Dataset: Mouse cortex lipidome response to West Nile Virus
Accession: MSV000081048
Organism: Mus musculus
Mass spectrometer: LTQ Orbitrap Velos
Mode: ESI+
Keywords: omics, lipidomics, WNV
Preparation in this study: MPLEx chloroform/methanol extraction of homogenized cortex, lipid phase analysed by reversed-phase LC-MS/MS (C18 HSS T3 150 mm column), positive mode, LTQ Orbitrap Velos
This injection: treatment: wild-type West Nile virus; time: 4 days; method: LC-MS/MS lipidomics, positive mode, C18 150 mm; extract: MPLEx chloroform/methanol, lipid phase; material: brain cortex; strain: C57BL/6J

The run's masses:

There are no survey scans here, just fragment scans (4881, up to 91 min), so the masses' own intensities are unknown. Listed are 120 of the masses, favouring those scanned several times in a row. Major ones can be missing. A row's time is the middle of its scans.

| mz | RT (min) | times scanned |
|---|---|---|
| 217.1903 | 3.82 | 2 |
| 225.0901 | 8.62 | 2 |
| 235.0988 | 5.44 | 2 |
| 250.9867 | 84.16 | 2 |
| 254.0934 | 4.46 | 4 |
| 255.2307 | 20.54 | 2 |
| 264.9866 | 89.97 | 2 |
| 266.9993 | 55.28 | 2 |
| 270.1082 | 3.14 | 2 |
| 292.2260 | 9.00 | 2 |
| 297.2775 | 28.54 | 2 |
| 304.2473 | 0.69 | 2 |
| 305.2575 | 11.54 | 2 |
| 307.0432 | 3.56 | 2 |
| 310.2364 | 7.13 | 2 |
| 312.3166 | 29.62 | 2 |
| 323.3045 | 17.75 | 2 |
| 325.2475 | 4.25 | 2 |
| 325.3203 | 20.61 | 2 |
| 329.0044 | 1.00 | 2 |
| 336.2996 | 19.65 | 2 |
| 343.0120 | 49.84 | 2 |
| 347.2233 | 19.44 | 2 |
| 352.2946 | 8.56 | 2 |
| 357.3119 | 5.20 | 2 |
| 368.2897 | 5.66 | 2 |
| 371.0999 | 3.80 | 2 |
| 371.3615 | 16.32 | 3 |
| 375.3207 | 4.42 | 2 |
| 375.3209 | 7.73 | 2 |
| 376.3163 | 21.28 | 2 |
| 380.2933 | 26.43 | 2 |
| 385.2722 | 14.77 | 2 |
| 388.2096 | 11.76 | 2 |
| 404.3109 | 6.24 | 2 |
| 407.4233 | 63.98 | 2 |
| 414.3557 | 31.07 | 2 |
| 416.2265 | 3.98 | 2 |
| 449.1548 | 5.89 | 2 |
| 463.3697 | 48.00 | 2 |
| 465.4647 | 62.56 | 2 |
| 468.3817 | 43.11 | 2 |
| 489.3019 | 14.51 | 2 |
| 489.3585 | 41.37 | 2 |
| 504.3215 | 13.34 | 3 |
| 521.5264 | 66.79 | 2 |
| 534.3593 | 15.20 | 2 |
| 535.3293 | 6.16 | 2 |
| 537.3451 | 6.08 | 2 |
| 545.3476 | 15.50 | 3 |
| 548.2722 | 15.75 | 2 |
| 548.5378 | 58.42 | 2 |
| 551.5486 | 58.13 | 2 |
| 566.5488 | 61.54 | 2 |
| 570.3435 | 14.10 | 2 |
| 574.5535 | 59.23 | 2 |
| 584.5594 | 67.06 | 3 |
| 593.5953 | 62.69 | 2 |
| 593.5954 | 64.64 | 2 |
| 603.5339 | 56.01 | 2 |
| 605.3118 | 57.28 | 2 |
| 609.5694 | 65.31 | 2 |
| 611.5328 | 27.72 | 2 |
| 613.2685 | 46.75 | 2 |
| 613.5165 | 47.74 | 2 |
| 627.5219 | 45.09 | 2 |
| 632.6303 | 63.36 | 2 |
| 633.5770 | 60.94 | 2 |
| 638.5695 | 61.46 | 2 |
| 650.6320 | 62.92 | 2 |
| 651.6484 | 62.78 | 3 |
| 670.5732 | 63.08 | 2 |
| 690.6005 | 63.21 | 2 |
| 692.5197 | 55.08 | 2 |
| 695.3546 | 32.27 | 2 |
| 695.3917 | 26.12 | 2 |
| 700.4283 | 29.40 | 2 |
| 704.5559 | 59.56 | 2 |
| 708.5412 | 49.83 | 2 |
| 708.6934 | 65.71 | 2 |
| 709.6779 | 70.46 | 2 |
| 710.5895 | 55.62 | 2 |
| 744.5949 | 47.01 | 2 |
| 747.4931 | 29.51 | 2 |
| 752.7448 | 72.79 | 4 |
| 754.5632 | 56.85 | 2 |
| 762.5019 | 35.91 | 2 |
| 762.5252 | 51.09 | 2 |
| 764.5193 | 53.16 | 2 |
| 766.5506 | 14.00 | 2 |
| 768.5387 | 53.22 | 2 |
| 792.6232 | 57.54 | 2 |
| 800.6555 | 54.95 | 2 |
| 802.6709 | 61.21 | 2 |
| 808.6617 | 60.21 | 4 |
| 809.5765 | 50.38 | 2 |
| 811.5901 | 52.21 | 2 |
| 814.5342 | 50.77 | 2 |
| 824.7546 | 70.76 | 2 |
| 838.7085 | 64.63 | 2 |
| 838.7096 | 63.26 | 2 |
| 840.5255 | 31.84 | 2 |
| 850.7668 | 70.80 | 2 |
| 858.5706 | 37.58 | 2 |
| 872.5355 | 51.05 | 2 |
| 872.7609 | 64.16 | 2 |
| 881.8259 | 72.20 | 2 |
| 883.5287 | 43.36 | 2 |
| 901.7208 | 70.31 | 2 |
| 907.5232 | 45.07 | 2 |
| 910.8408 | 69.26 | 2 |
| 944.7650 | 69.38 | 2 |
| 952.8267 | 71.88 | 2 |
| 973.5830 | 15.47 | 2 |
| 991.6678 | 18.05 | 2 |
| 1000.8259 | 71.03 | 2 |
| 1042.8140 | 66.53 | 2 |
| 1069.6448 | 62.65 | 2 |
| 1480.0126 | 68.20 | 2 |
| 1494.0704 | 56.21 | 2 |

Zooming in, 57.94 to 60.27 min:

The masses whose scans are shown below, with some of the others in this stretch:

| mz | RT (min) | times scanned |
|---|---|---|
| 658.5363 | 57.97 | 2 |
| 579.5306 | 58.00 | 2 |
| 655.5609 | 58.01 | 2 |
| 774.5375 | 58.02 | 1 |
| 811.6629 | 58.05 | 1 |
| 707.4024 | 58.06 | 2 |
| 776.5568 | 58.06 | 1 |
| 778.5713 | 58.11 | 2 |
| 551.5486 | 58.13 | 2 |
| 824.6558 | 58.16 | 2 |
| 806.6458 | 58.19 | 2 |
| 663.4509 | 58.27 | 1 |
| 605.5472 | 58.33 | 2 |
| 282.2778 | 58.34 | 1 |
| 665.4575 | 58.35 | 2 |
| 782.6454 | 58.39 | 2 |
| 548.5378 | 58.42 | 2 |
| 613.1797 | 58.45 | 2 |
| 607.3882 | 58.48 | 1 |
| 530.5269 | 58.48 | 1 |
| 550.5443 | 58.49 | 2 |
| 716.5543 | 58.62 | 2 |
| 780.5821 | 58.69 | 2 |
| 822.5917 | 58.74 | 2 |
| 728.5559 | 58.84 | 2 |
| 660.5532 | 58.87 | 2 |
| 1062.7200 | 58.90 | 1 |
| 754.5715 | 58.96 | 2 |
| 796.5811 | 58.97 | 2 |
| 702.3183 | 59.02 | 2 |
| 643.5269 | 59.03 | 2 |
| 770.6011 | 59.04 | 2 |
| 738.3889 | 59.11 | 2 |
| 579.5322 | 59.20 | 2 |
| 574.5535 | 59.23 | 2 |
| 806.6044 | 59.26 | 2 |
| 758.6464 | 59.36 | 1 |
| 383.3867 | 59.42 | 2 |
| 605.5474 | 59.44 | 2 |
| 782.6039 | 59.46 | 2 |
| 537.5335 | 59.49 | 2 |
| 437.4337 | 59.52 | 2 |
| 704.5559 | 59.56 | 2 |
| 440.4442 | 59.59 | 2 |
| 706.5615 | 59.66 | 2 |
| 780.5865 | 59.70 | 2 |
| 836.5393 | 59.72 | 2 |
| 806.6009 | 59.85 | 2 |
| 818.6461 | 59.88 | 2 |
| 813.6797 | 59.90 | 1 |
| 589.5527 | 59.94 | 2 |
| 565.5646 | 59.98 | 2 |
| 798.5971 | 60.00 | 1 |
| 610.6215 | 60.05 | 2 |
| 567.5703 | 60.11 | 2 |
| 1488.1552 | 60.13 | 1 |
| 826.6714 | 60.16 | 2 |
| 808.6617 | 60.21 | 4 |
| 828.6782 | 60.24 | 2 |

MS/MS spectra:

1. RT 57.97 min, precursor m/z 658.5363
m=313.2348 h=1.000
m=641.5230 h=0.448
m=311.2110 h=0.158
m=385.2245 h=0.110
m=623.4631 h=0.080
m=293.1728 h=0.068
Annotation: Ion formula C41H72NO5+; adduct and structure open. A better scan would help confirm this.

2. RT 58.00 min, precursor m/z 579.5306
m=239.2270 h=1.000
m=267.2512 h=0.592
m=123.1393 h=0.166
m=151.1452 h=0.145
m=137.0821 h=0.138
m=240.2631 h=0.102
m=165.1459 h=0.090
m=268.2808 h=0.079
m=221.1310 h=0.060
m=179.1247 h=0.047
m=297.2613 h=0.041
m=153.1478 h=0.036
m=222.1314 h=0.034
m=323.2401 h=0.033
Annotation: Ion formula C37H71O4+; adduct and structure open. A better scan would help confirm this.

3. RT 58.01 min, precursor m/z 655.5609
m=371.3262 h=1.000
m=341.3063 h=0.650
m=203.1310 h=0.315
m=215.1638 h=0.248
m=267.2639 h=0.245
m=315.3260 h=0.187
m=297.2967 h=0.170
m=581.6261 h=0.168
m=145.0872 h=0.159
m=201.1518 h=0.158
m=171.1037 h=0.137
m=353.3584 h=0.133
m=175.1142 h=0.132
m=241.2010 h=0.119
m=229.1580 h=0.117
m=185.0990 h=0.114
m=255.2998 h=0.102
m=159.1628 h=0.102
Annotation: Ion formula C43H75O4+; adduct and structure open. A better scan would help confirm this.

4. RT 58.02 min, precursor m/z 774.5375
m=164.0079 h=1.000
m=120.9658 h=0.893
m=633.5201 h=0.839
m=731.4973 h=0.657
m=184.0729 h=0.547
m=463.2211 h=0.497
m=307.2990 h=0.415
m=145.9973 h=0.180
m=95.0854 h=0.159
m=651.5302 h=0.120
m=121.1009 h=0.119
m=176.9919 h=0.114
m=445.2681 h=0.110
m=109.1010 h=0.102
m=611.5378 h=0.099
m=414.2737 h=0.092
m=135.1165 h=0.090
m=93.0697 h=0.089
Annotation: Tentative composition C43H78NNaO7P+. A better scan would help confirm this. Confidence 0.68.
Peak formulas, by exact mass:
- 731.4973 C41H73NaO7P+ (loss of C2H5N)
- 633.5201 C41H70NaO3+ (loss of C2H8NO4P)
- 463.2211 C23H37NaO6P+
- 445.2681 C21H43NaO6P+
- 414.2737 C20H42NNaO4P+
- 307.2990 C21H39O+
- 176.9919 C3H7NaO5P+
- 164.0079 C2H8NNaO4P+
- 145.9973 C2H6NNaO3P+
- 135.1165 C10H15+
- 121.1009 C9H13+
- 109.1010 C8H13+
- 95.0854 C7H11+
- 93.0697 C7H9+

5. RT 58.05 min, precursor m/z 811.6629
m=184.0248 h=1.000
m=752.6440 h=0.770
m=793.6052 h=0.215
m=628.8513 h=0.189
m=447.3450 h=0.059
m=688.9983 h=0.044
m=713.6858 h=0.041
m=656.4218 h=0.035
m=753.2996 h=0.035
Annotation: Tentative composition C45H93N2NaO6P+. A better scan would help confirm this.

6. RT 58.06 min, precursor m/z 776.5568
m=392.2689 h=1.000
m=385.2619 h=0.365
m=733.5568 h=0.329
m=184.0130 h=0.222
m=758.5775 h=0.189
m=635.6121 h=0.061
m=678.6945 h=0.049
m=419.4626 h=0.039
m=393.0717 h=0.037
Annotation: Tentative composition C45H79NO7P+. A better scan would help confirm this. Confidence 0.70.
Peak formulas, by exact mass:
- 385.2619 C24H35NO3+•

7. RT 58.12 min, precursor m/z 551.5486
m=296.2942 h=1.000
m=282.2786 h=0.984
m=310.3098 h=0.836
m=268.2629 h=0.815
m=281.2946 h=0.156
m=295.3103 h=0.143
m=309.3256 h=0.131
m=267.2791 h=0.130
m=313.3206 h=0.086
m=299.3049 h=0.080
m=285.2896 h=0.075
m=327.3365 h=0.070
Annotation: Tentatively N-[2-(hexadecanoylamino)ethyl]heptadecanamide, CCCCCCCCCCCCCCCCC(=O)NCCNC(=O)CCCCCCCCCCCCCCC or a related isomer (C35H70N2O2, [M+H]+). Confidence 0.57. Class: Fatty Acyls.
Peak formulas, by exact mass:
- 327.3365 C20H43N2O+
- 313.3206 C19H41N2O+
- 310.3098 C20H40NO+
- 309.3256 C20H41N2+
- 299.3049 C18H39N2O+
- 296.2942 C19H38NO+
- 295.3103 C19H39N2+
- 285.2896 C17H37N2O+
- 282.2786 C18H36NO+
- 281.2946 C18H37N2+
- 268.2629 C17H34NO+
- 267.2791 C17H35N2+

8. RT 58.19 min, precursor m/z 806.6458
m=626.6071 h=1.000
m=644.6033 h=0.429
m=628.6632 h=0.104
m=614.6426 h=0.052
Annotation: Ion C48H88NO8+, likely [M+H]+ of C48H87NO8; structure open. A better scan would help confirm this. Confidence 0.88.
Peak formulas, by exact mass:
- 626.6071 C39H80NO4+ (loss of C9H8O4)

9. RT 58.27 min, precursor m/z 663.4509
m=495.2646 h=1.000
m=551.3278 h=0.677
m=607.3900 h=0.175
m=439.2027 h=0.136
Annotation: [M+H]+ of C42H63O4P, probably Tris(2,4-di-tert-butylphenyl)phosphate, CC(C)(C)c1ccc(OP(=O)(Oc2ccc(C(C)(C)C)cc2C(C)(C)C)Oc2ccc(C(C)(C)C)cc2C(C)(C)C)c(C(C)(C)C)c1. Confidence 0.80. Class: Organic phosphoric acids and derivatives.
Possible structures for C42H63O4P [M+H]+ (probability):
- Tris(2,4-di-tert-butylphenyl)phosphate, CC(C)(C)c1ccc(OP(=O)(Oc2ccc(C(C)(C)C)cc2C(C)(C)C)Oc2ccc(C(C)(C)C)cc2C(C)(C)C)c(C(C)(C)C)c1: 0.80
- tris(3,5-ditert-butylphenyl) phosphate, CC(C)(C)c1cc(OP(=O)(Oc2cc(C(C)(C)C)cc(C(C)(C)C)c2)Oc2cc(C(C)(C)C)cc(C(C)(C)C)c2)cc(C(C)(C)C)c1: 0.04
- not listed: 0.16
Peak formulas, by exact mass:
- 607.3900 C38H56O4P+ (loss of C4H8)
- 551.3278 C34H48O4P+ (loss of C8H16)
- 495.2646 C30H40O4P+ (loss of C12H24)
- 439.2027 C26H32O4P+

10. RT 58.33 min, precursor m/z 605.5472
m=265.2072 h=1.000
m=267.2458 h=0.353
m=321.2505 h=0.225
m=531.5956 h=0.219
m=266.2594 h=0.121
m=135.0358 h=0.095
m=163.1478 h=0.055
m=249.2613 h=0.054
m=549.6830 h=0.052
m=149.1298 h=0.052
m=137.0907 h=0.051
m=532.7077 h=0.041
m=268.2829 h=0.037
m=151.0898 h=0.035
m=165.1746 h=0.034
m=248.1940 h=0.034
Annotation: Tentative composition C39H73O4+.

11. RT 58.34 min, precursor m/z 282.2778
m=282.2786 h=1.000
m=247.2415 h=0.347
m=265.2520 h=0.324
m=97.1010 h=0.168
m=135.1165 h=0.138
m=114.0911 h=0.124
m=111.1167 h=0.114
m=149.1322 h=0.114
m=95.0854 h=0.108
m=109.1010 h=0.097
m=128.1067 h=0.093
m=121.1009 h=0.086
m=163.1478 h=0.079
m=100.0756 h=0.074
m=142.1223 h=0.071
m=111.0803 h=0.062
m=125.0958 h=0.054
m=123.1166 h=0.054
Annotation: A weak lead: FA 18:1 amide, C18H35NO, [M+H]+. Confidence 0.53.
Peak formulas, by exact mass:
- 282.2786 C18H36NO+ precursor
- 265.2520 C18H33O+ (loss of NH3)
- 247.2415 C18H31+ (loss of H2O + NH3)
- 149.1322 C11H17+
- 142.1223 C8H16NO+ (loss of C10H20)
- 135.1165 C10H15+
- 128.1067 C7H14NO+ (loss of C11H22)
- 125.0958 C8H13O+ (loss of C10H23N)
- 123.1166 C9H15+ (loss of C9H21NO)
- 121.1009 C9H13+
- 114.0911 C6H12NO+ (loss of C12H24)
- 111.1167 C8H15+ (loss of C10H21NO)
- 111.0803 C7H11O+ (loss of C11H25N)
- 109.1010 C8H13+ (loss of C10H23NO)
- 100.0756 C5H10NO+ (loss of C13H26)
- 97.1010 C7H13+ (loss of C11H23NO)
- 95.0854 C7H11+ (loss of C11H25NO)

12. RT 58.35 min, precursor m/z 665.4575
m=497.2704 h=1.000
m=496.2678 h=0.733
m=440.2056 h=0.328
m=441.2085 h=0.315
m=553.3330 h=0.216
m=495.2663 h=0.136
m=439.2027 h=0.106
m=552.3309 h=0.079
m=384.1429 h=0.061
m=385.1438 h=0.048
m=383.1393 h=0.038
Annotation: Tentative composition C42H64O4P+. The selected precursor is its M+2 isotope peak.

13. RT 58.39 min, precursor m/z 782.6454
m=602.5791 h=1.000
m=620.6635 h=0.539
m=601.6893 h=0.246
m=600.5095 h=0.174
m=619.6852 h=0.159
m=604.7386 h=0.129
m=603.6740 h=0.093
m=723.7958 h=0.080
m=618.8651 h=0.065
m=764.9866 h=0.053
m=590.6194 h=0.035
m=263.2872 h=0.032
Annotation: Tentative composition C46H88NO8+. Some main peaks are unassigned, so the spectrum may be mixed.

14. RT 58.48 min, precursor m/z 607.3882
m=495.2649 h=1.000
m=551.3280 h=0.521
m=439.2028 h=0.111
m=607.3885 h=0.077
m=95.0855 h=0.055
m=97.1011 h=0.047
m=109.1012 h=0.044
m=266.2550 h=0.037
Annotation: Ion C38H56O4P+, likely [M+H]+ of C38H55O4P; structure open. Confidence 0.81.
Possible structures for C38H55O4P [M+H]+ (probability):
- CC(C)(C)c1ccc(OP(=O)(Oc2ccc(C(C)(C)C)cc2C(C)(C)C)Oc2ccc(C(C)(C)C)cc2C(C)(C)C)cc1 (in silico): 0.15
- (2-tert-butylphenyl) bis(2,4-ditert-butylphenyl) phosphate, CC(C)(C)c1ccc(OP(=O)(Oc2ccccc2C(C)(C)C)Oc2ccc(C(C)(C)C)cc2C(C)(C)C)c(C(C)(C)C)c1: 0.06
- not listed: 0.79
Peak formulas, by exact mass:
- 607.3885 C38H56O4P+ precursor
- 551.3280 C34H48O4P+ (loss of C4H8)
- 495.2649 C30H40O4P+ (loss of C8H16)
- 439.2028 C26H32O4P+ (loss of C12H24)
- 109.1012 C8H13+
- 97.1011 C7H13+
- 95.0855 C7H11+

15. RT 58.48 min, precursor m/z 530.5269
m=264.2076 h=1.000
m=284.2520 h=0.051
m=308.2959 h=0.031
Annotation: Tentative composition C36H68NO+. Another ion of the same compound would help confirm this. Some main peaks are unassigned, so the spectrum may be mixed.

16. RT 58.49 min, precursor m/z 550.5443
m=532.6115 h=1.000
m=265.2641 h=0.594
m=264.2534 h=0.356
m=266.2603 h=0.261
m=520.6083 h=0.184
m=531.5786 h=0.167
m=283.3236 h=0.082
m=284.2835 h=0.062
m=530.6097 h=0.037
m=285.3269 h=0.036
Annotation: Tentative composition C36H70NO2+. The selected precursor is its M+2 isotope peak.

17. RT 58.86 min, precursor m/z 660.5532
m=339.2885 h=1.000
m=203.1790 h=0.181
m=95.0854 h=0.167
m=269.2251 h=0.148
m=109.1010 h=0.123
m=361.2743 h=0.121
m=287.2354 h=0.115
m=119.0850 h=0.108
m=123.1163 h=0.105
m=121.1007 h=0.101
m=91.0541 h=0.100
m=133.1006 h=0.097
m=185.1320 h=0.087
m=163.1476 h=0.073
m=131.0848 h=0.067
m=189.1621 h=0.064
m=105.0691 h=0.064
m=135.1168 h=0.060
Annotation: Tentative composition C41H74NO5+.
Peak formulas, by exact mass:
- 361.2743 C23H37O3+
- 339.2885 C21H39O3+
- 287.2354 C20H31O+
- 269.2251 C20H29+
- 203.1790 C15H23+
- 185.1320 C14H17+
- 163.1476 C12H19+
- 135.1168 C10H15+
- 133.1006 C10H13+
- 131.0848 C10H11+
- 123.1163 C9H15+
- 121.1007 C9H13+
- 119.0850 C9H11+
- 109.1010 C8H13+
- 105.0691 C8H9+
- 95.0854 C7H11+
- 91.0541 C7H7+

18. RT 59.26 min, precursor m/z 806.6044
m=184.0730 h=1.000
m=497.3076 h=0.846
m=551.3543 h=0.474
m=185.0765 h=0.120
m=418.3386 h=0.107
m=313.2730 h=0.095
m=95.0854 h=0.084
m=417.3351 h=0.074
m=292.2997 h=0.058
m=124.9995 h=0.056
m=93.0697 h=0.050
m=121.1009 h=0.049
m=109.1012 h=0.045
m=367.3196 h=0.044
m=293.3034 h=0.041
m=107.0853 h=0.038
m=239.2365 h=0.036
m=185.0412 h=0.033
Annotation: Precursor ion composition C47H85NO7P+; no structure assigned.
Peak formulas, by exact mass:
- 417.3351 C27H45O3+
- 367.3196 C23H43O3+
- 313.2730 C19H37O3+
- 292.2997 C20H38N+
- 184.0730 C5H15NO4P+
- 124.9995 C2H6O4P+
- 121.1009 C9H13+
- 109.1012 C8H13+
- 95.0854 C7H11+
- 93.0697 C7H9+

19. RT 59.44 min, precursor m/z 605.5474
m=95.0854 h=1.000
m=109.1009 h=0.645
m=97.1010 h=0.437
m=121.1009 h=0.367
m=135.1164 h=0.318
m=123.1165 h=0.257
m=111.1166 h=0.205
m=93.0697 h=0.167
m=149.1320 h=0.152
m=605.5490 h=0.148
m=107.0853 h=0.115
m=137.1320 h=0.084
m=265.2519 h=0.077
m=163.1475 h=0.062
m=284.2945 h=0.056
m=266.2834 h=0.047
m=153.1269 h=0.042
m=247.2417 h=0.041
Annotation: Ion C39H73O4+, likely [M+H-H2O]+ of C39H74O5; structure open. Confidence 0.94.
Peak formulas, by exact mass:
- 605.5490 C39H73O4+ precursor
- 265.2519 C18H33O+
- 247.2417 C18H31+
- 163.1475 C12H19+
- 153.1269 C10H17O+
- 149.1320 C11H17+
- 137.1320 C10H17+
- 135.1164 C10H15+
- 123.1165 C9H15+
- 121.1009 C9H13+
- 111.1166 C8H15+
- 109.1009 C8H13+
- 107.0853 C8H11+
- 97.1010 C7H13+
- 95.0854 C7H11+
- 93.0697 C7H9+

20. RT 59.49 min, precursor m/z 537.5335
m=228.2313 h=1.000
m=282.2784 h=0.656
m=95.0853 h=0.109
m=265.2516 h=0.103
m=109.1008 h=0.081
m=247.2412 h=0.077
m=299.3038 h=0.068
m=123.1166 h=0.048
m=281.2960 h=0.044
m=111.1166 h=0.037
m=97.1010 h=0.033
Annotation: Ion C34H69N2O2+, likely [M+H]+ of C34H68N2O2; structure open. Confidence 0.96.
Peak formulas, by exact mass:
- 299.3038 C18H39N2O+
- 282.2784 C18H36NO+
- 265.2516 C18H33O+
- 247.2412 C18H31+
- 228.2313 C14H30NO+
- 123.1166 C9H15+
- 109.1008 C8H13+
- 95.0853 C7H11+

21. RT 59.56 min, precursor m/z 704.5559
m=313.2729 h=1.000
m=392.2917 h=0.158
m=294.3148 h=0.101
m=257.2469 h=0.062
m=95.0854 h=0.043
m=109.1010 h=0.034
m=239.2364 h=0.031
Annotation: Lipid PE O-34:1 (C39H78NO7P, [M+H]+); chains and positions are not fixed. Confidence 0.99.
Peak formulas, by exact mass:
- 392.2917 C20H43NO4P+
- 313.2729 C19H37O3+
- 294.3148 C20H40N+
- 257.2469 C16H33O2+
- 95.0854 C7H11+

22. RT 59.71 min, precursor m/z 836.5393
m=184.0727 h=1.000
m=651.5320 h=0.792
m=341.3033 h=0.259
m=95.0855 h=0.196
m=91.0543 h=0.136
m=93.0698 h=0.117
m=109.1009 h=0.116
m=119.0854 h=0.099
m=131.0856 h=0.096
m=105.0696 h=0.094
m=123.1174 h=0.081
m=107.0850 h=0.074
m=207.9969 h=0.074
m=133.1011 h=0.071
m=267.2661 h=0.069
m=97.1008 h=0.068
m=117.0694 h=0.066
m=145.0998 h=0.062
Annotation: Fragments are those of a phosphatidylserine. Mass fits PS 40:6, C46H78NO10P, as [M+H]+. Sum composition; the individual chains are not resolved.
Peak formulas, by exact mass:
- 341.3033 C21H41O3+
- 133.1011 C10H13+
- 131.0856 C10H11+
- 123.1174 C9H15+
- 119.0854 C9H11+
- 117.0694 C9H9+
- 109.1009 C8H13+
- 107.0850 C8H11+
- 105.0696 C8H9+
- 97.1008 C7H13+
- 95.0855 C7H11+
- 93.0698 C7H9+
- 91.0543 C7H7+

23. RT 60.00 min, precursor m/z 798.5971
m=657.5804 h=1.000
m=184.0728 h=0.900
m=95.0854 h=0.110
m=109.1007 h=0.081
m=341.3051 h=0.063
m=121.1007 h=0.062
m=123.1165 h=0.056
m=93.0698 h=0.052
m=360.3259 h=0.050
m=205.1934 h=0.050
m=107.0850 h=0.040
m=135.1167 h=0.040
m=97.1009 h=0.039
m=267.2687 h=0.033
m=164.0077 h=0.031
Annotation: Ion formula C45H85NO8P+; adduct and structure open. Confidence 1.00.
Peak formulas, by exact mass:
- 657.5804 C43H77O4+ (loss of C2H8NO4P)
- 360.3259 C24H42NO+
- 341.3051 C21H41O3+
- 184.0728 C5H15NO4P+
- 135.1167 C10H15+
- 123.1165 C9H15+
- 121.1007 C9H13+
- 109.1007 C8H13+
- 107.0850 C8H11+
- 95.0854 C7H11+
- 93.0698 C7H9+

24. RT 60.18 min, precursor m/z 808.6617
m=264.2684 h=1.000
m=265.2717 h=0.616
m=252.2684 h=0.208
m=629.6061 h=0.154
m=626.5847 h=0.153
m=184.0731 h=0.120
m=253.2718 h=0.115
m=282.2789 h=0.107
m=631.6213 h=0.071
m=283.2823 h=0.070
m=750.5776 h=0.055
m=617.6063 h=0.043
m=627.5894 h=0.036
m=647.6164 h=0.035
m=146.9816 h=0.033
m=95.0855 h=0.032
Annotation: The fragments point to hexosylceramide: HexCer 18:1;O2/24:2, C48H89NO8, [M+H]+.
Peak formulas, by exact mass:
- 629.6061 C39H81O5+ (loss of C9H9NO3)
- 626.5847 C42H76NO2+ (loss of C6H14O6)
- 282.2789 C18H36NO+
- 264.2684 C18H34N+
- 252.2684 C17H34N+

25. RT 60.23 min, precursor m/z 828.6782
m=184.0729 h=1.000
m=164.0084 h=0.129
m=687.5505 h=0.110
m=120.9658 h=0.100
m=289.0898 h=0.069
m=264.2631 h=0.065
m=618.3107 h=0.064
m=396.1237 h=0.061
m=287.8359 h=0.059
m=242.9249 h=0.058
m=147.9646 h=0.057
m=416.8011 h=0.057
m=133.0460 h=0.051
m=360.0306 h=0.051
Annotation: [M+H]+ of PC O-40:2, C48H94NO7P (rule-based lipid annotation).
Peak formulas, by exact mass:
- 184.0729 C5H15NO4P+

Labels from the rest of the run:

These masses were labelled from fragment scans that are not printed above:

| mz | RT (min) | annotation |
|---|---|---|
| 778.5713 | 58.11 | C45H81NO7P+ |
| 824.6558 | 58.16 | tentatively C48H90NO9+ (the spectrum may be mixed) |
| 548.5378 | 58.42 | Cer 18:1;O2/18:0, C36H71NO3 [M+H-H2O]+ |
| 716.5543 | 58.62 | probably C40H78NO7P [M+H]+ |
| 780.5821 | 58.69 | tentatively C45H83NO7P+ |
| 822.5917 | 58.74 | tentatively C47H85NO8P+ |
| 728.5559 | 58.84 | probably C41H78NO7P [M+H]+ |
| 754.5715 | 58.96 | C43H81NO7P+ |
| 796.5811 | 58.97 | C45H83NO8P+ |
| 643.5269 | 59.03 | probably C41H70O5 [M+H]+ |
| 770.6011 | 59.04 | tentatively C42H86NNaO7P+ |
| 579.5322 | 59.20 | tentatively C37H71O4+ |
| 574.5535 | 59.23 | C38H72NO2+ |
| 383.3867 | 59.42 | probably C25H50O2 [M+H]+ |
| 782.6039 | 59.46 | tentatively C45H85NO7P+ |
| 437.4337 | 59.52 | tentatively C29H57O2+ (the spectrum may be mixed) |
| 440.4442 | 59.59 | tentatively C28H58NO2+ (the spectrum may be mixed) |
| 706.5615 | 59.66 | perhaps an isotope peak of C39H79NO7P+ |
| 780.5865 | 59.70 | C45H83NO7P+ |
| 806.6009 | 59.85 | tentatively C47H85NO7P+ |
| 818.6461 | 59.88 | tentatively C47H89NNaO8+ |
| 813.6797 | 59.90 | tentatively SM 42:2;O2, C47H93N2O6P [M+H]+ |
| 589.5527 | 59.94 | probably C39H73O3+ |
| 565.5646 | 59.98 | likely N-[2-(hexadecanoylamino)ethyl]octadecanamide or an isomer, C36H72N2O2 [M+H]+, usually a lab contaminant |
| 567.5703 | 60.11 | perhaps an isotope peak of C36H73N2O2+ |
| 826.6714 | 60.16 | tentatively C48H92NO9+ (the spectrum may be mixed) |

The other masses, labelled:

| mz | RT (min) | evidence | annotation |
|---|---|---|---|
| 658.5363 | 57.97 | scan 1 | probably C41H72NO5+ |
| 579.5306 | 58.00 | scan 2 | probably C37H71O4+ |
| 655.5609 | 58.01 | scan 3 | probably C43H75O4+ |
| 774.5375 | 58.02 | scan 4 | tentatively C43H78NNaO7P+ |
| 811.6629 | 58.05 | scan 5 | tentatively C45H93N2NaO6P+ |
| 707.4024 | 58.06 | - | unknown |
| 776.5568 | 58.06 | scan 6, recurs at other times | tentatively C45H79NO7P+ (perhaps background, or a peak's tail) |
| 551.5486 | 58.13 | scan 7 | tentatively N-[2-(hexadecanoylamino)ethyl]heptadecanamide or an isomer, C35H70N2O2 [M+H]+, usually a lab contaminant |
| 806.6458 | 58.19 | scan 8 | probably C48H87NO8 [M+H]+ |
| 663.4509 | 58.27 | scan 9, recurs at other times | likely Tris(2,4-di-tert-butylphenyl)phosphate, C42H63O4P [M+H]+, usually a lab contaminant (perhaps background, or a peak's tail) |
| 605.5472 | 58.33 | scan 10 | tentatively C39H73O4+ |
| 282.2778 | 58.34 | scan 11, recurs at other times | tentatively FA 18:1 amide, C18H35NO [M+H]+, usually a lab contaminant (perhaps background, or a peak's tail) |
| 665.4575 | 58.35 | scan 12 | perhaps an isotope peak of C42H64O4P+ |
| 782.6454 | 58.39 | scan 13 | tentatively C46H88NO8+ (the spectrum may be mixed) |
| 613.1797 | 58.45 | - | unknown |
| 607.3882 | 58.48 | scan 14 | probably C38H55O4P [M+H]+ |
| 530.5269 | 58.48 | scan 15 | tentatively C36H68NO+ (the spectrum may be mixed) |
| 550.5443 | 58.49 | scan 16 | perhaps an isotope peak of C36H70NO2+ |
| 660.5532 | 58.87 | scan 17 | tentatively C41H74NO5+ |
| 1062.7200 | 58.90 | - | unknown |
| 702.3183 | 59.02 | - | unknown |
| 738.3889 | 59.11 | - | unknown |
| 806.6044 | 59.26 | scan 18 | C47H85NO7P+ |
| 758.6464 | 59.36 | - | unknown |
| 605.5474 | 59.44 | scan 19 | probably C39H74O5 [M+H-H2O]+ |
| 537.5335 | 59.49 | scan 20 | probably C34H68N2O2 [M+H]+ |
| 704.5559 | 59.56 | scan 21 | PE O-34:1, C39H78NO7P [M+H]+ |
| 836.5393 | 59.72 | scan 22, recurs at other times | PS 40:6, C46H78NO10P [M+H]+ (perhaps background, or a peak's tail) |
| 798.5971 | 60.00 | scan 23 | C45H85NO8P+ |
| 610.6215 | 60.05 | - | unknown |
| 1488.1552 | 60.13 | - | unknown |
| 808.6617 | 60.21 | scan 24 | HexCer 18:1;O2/24:2, C48H89NO8 [M+H]+ |
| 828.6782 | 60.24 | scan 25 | PC O-40:2, C48H94NO7P [M+H]+ |